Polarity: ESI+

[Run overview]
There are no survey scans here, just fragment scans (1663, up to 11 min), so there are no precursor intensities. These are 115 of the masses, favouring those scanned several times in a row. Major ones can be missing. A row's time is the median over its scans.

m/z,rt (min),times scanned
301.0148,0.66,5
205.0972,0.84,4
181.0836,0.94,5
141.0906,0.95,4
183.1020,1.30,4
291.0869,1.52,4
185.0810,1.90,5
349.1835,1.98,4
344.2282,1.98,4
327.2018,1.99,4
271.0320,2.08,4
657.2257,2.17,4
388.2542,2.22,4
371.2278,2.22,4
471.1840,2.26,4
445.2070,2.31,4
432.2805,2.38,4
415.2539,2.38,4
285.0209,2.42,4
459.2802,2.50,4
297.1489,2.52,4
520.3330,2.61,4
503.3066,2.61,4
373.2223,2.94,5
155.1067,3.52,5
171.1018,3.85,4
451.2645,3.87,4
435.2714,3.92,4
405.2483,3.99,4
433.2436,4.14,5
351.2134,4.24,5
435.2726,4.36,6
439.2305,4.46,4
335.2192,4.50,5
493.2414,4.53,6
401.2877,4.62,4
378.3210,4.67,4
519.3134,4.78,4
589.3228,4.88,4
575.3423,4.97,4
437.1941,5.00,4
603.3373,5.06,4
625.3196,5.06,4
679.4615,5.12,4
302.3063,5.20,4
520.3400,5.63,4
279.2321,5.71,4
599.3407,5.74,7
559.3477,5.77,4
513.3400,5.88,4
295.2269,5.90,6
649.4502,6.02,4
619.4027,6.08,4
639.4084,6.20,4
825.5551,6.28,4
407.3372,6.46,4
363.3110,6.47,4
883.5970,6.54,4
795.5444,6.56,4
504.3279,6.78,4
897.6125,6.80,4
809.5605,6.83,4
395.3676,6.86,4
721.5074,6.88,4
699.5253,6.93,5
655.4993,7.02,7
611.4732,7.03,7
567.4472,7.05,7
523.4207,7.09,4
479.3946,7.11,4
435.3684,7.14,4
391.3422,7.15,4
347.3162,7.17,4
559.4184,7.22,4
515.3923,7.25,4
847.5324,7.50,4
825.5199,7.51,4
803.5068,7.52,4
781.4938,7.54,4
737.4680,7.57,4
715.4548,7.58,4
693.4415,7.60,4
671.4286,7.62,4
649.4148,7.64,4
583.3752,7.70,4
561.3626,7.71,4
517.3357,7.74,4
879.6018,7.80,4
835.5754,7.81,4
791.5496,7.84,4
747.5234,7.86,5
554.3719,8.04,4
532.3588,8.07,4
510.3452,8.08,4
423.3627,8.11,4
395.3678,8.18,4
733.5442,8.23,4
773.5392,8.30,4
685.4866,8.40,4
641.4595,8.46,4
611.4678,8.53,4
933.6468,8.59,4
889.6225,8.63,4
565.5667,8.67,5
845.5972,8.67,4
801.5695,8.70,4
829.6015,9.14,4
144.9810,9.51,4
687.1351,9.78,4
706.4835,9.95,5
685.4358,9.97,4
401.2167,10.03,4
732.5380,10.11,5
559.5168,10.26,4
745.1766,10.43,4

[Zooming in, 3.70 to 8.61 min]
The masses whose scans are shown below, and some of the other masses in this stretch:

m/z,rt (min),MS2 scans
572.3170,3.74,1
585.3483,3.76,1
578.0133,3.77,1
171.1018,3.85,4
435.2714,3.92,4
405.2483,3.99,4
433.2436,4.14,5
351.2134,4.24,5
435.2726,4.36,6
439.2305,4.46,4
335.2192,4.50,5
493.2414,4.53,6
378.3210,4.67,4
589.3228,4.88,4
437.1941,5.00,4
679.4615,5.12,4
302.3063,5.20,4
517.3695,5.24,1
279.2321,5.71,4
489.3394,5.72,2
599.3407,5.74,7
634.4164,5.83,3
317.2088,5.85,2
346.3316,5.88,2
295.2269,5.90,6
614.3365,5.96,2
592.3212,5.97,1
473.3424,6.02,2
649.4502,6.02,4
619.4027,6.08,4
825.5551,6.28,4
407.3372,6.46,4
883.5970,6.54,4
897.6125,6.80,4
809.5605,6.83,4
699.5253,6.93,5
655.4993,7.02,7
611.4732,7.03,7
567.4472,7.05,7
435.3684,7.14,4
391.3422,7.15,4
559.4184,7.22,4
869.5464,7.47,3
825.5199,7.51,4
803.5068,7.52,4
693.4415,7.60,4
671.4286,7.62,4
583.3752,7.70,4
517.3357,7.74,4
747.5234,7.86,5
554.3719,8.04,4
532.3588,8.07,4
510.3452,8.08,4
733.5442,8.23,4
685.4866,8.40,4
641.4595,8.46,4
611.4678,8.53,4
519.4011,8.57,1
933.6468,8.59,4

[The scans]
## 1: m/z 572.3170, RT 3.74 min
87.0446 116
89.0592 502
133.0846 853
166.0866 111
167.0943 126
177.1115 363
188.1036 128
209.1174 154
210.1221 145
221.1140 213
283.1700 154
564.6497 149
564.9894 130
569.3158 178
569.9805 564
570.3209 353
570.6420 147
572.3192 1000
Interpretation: Fragments with one fitting formula: 166.0866 C9H12NO2+, 89.0592 C4H9O2+, 87.0446 C4H7O2+. Often a marker: 89.0592 (polyethylene glycol unit); isomers are possible.

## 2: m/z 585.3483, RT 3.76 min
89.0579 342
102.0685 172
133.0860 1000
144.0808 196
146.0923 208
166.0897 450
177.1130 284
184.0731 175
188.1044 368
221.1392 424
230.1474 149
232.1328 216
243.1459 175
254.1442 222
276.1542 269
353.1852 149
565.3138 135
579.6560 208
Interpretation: Tentative composition C27H53O13+. This scan alone may not settle the call.

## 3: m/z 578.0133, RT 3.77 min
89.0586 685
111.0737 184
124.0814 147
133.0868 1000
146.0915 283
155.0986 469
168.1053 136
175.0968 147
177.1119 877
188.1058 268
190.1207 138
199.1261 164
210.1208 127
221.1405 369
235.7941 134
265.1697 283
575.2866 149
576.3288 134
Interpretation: Fragments with one fitting formula: 146.0915 C5H12N3O2+.

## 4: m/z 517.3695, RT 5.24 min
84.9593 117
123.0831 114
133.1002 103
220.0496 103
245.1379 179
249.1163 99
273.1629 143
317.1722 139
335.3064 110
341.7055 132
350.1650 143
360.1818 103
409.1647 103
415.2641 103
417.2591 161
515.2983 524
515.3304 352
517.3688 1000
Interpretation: Unassigned.

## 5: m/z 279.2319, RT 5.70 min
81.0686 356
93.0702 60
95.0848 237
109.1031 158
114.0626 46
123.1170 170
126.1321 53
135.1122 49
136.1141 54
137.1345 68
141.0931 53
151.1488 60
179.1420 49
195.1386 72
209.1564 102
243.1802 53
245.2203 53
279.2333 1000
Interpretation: Fragments with one fitting formula: 123.1170 C9H15+, 95.0848 C7H11+, 93.0702 C7H9+.

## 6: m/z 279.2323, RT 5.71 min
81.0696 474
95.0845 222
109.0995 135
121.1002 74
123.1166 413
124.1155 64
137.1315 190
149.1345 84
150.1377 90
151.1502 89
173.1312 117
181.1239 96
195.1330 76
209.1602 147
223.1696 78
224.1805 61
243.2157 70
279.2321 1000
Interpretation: The ion is C18H31O2+. This scan alone may not settle the call.
Annotated peaks: 279.2321 = C18H31O2+ precursor; 223.1696 = C14H23O2+ loss of C4H8; 137.1315 = C10H17+; 123.1166 = C9H15+; 121.1002 = C9H13+; 95.0845 = C7H11+; 81.0696 = C6H9+

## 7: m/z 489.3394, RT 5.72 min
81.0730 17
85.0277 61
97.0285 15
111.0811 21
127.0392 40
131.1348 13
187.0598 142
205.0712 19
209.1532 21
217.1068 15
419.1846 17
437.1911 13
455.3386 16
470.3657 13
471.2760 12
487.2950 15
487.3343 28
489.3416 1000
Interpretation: [M+Na]+ of C24H50O8; a weak lead is CCCCCCCCCCOCCOCCOCCOCCOCCOCCOCCO or something close to it. This ion alone may not settle the call.
Annotated peaks: 489.3416 = C24H50NaO8+ precursor; 217.1068 = C10H17O5+; 209.1532 = C13H21O2+; 205.0712 = C8H13O6+; 187.0598 = C8H11O5+; 127.0392 = C6H7O3+; 111.0811 = C7H11O+; 97.0285 = C5H5O2+; 85.0277 = C4H5O2+

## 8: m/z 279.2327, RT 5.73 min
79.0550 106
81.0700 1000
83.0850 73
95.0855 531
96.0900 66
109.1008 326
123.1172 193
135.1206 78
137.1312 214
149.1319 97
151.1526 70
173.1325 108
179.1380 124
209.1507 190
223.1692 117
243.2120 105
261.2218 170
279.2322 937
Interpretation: The ion is C18H31O2+.
Annotated peaks: 279.2322 = C18H31O2+ precursor; 261.2218 = C18H29O+ loss of H2O; 223.1692 = C14H23O2+ loss of C4H8; 149.1319 = C11H17+; 123.1172 = C9H15+; 109.1008 = C8H13+; 95.0855 = C7H11+; 83.0850 = C6H11+; 81.0700 = C6H9+; 79.0550 = C6H7+

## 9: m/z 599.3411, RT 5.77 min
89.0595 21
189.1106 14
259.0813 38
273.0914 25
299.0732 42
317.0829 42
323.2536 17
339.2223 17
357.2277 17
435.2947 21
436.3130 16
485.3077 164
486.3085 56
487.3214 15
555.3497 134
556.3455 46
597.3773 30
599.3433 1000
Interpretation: Mass differences fit CO2 to 555.3497. Fragments with one fitting formula: 89.0595 C4H9O2+.

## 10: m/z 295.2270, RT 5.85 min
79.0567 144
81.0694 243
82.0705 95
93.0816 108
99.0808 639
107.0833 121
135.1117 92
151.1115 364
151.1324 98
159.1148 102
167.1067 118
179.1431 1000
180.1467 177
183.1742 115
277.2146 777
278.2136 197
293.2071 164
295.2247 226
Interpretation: C18H31O3+; most likely C18H30O3 as [M+H]+. No structure assigned.
Annotated peaks: 295.2247 = C18H31O3+ precursor; 183.1742 = C12H23O+; 179.1431 = C12H19O+; 167.1067 = C10H15O2+; 151.1115 = C10H15O+; 99.0808 = C6H11O+; 81.0694 = C6H9+

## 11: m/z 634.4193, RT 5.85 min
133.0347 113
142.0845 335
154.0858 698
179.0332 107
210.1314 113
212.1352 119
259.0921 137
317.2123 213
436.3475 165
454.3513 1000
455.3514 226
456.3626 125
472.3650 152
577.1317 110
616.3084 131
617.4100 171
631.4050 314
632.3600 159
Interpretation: Mass differences fit C6H10O5 to 472.3650.

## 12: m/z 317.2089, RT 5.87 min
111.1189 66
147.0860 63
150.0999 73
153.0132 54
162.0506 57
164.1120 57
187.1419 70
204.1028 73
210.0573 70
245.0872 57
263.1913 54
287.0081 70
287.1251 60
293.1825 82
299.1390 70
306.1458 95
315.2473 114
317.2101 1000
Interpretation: Elutes with scan 10, and the two masses fit one molecule, C18H30O3, as [M+H]+ there and [M+Na]+ here. The ion is then C18H30NaO3+.

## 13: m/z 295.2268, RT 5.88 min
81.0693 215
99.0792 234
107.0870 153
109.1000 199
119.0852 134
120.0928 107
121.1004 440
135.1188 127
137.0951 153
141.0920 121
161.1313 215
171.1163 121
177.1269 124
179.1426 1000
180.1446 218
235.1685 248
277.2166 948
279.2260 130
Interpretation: The ion is C18H31O3+. This scan alone may not settle the call.
Annotated peaks: 277.2166 = C18H29O2+ loss of H2O; 235.1685 = C15H23O2+ loss of C3H8O; 179.1426 = C12H19O+; 177.1269 = C12H17O+; 137.0951 = C9H13O+; 121.1004 = C9H13+; 120.0928 = C9H12+•; 119.0852 = C9H11+; 81.0693 = C6H9+

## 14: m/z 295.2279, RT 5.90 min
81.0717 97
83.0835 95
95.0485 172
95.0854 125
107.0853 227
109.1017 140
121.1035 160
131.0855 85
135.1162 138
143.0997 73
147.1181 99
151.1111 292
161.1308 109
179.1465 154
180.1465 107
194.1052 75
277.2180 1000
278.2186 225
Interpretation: The ion is C18H31O3+.

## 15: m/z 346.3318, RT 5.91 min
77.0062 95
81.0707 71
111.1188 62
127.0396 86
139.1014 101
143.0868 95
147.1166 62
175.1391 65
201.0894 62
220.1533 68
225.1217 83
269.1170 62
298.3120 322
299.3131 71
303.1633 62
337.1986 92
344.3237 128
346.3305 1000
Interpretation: The ion is C20H44NO3+. This scan alone may not settle the call.

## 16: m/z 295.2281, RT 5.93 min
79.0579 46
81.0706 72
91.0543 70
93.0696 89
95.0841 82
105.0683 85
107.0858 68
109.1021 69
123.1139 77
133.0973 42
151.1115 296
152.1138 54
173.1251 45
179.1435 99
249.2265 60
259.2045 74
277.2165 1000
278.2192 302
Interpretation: A weak lead: FA 18:3;O, C18H30O3, [M+H]+.
Annotated peaks: 277.2165 = C18H29O2+ loss of H2O; 259.2045 = C18H27O+ loss of 2 H2O; 179.1435 = C12H19O+; 151.1115 = C10H15O+; 107.0858 = C8H11+; 93.0696 = C7H9+; 91.0543 = C7H7+; 81.0706 = C6H9+

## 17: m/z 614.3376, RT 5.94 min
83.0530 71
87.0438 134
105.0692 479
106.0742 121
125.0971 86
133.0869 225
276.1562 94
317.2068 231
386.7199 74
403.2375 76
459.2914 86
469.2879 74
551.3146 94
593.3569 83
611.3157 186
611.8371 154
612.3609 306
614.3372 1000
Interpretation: Fragments with one fitting formula: 105.0692 C8H9+, 87.0438 C4H7O2+.

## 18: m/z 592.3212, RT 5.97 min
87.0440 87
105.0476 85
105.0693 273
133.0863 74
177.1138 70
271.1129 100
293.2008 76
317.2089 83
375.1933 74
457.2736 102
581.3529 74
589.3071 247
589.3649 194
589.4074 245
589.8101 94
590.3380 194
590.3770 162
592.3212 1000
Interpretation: Fragments with one fitting formula: 133.0863 C6H13O3+, 105.0693 C8H9+, 87.0440 C4H7O2+. Often a marker: 133.0863 (polyethylene glycol unit); isomers are possible.

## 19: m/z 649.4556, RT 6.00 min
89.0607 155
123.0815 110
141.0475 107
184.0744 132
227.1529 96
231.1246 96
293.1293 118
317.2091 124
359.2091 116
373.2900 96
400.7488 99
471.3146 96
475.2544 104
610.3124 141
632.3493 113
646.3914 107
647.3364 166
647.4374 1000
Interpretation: No annotation.

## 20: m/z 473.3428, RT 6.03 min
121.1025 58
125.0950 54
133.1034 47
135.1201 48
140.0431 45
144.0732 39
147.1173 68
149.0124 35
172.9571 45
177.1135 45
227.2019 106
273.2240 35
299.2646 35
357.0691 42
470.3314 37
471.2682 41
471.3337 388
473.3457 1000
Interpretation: Fragments with one fitting formula: 147.1173 C11H15+.

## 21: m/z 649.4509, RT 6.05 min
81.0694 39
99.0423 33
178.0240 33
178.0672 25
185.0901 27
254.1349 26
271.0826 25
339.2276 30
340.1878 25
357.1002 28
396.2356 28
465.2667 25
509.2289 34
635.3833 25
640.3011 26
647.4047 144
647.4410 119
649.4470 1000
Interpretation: Fragments with one fitting formula: 81.0694 C6H9+.

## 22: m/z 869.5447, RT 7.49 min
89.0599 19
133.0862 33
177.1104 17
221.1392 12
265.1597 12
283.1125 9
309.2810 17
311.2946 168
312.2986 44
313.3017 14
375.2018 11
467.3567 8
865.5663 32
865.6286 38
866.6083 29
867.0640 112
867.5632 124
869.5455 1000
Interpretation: Fragments with one fitting formula: 133.0862 C6H13O3+, 89.0599 C4H9O2+. Often a marker: 133.0862 (polyethylene glycol unit); isomers are possible.

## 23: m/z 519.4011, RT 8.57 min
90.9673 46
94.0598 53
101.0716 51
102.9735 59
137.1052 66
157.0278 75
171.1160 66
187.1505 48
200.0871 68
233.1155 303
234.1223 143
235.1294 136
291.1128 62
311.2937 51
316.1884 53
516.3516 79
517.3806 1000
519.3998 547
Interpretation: Fragments with one fitting formula: 171.1160 C13H15+, 101.0716 C4H9N2O+.

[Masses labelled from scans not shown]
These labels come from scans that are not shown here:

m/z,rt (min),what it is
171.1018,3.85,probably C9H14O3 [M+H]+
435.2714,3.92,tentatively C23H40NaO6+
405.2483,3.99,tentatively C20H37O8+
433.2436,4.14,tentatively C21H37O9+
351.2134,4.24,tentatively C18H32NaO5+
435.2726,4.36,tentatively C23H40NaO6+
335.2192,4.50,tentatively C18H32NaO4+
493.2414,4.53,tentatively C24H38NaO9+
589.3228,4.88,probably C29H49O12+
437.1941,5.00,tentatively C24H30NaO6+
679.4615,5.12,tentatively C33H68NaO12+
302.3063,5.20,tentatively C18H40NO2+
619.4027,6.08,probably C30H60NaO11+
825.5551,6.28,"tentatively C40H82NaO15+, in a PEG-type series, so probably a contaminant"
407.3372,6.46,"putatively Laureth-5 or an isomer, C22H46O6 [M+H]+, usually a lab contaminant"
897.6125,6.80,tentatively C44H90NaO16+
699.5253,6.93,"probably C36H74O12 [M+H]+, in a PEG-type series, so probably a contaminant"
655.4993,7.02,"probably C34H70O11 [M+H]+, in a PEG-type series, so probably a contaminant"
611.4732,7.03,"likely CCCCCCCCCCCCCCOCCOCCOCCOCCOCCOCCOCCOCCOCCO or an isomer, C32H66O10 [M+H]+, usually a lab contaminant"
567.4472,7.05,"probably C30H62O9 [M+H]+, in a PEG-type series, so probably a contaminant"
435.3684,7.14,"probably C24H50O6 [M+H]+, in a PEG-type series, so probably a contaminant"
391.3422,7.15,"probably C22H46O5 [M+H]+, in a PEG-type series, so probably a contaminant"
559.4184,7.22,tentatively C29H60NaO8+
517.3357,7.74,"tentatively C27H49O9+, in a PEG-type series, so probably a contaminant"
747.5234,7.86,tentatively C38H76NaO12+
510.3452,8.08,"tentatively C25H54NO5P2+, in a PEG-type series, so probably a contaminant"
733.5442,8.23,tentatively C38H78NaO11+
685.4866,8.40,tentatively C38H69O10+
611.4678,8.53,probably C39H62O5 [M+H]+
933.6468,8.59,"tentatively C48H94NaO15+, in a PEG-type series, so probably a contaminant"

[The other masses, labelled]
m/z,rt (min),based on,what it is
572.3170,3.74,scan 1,unassigned
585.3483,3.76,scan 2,tentatively C27H53O13+
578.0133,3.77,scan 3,unassigned
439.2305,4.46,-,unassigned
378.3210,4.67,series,"probably a PEG-type polymer or detergent, one of a series 44.026 Da apart in neutral mass"
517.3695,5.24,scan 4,unassigned
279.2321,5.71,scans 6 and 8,probably C18H31O2+
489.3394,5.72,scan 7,"tentatively CCCCCCCCCCOCCOCCOCCOCCOCCOCCOCCO or an isomer, C24H50O8 [M+Na]+, usually a lab contaminant"
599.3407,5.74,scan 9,unassigned
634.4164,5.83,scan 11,unassigned
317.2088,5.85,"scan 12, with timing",probably [M+Na]+ of the molecule that gives 295.2269 (tentatively FA 18:3;O)
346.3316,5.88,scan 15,probably C20H44NO3+
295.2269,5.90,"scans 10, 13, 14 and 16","tentatively FA 18:3;O, C18H30O3 [M+H]+"
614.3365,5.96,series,"probably a PEG-type polymer or detergent, one of a series 44.026 Da apart in neutral mass"
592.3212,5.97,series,"probably a PEG-type polymer or detergent, one of a series 44.026 Da apart in neutral mass"
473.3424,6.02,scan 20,unassigned
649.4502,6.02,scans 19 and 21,unassigned
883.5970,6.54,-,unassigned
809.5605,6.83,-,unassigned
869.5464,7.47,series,"probably a PEG-type polymer or detergent, one of a series 44.026 Da apart in neutral mass"
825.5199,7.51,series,"probably a PEG-type polymer or detergent, one of a series 44.026 Da apart in neutral mass"
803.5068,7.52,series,"probably a PEG-type polymer or detergent, one of a series 44.026 Da apart in neutral mass"
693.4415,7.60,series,"probably a PEG-type polymer or detergent, one of a series 44.026 Da apart in neutral mass"
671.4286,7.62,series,"probably a PEG-type polymer or detergent, one of a series 44.026 Da apart in neutral mass"
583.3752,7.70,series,"probably a PEG-type polymer or detergent, one of a series 44.026 Da apart in neutral mass"
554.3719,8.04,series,"probably a PEG-type polymer or detergent, one of a series 44.026 Da apart in neutral mass"
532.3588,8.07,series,"probably a PEG-type polymer or detergent, one of a series 44.026 Da apart in neutral mass"
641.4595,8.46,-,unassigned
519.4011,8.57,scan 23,unassigned

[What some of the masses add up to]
- At 5.90 min, 2 masses probably come from one molecule, tentatively FA 18:3;O (C18H30O3): 295.2269 [M+H]+ and 317.2088 [M+Na]+.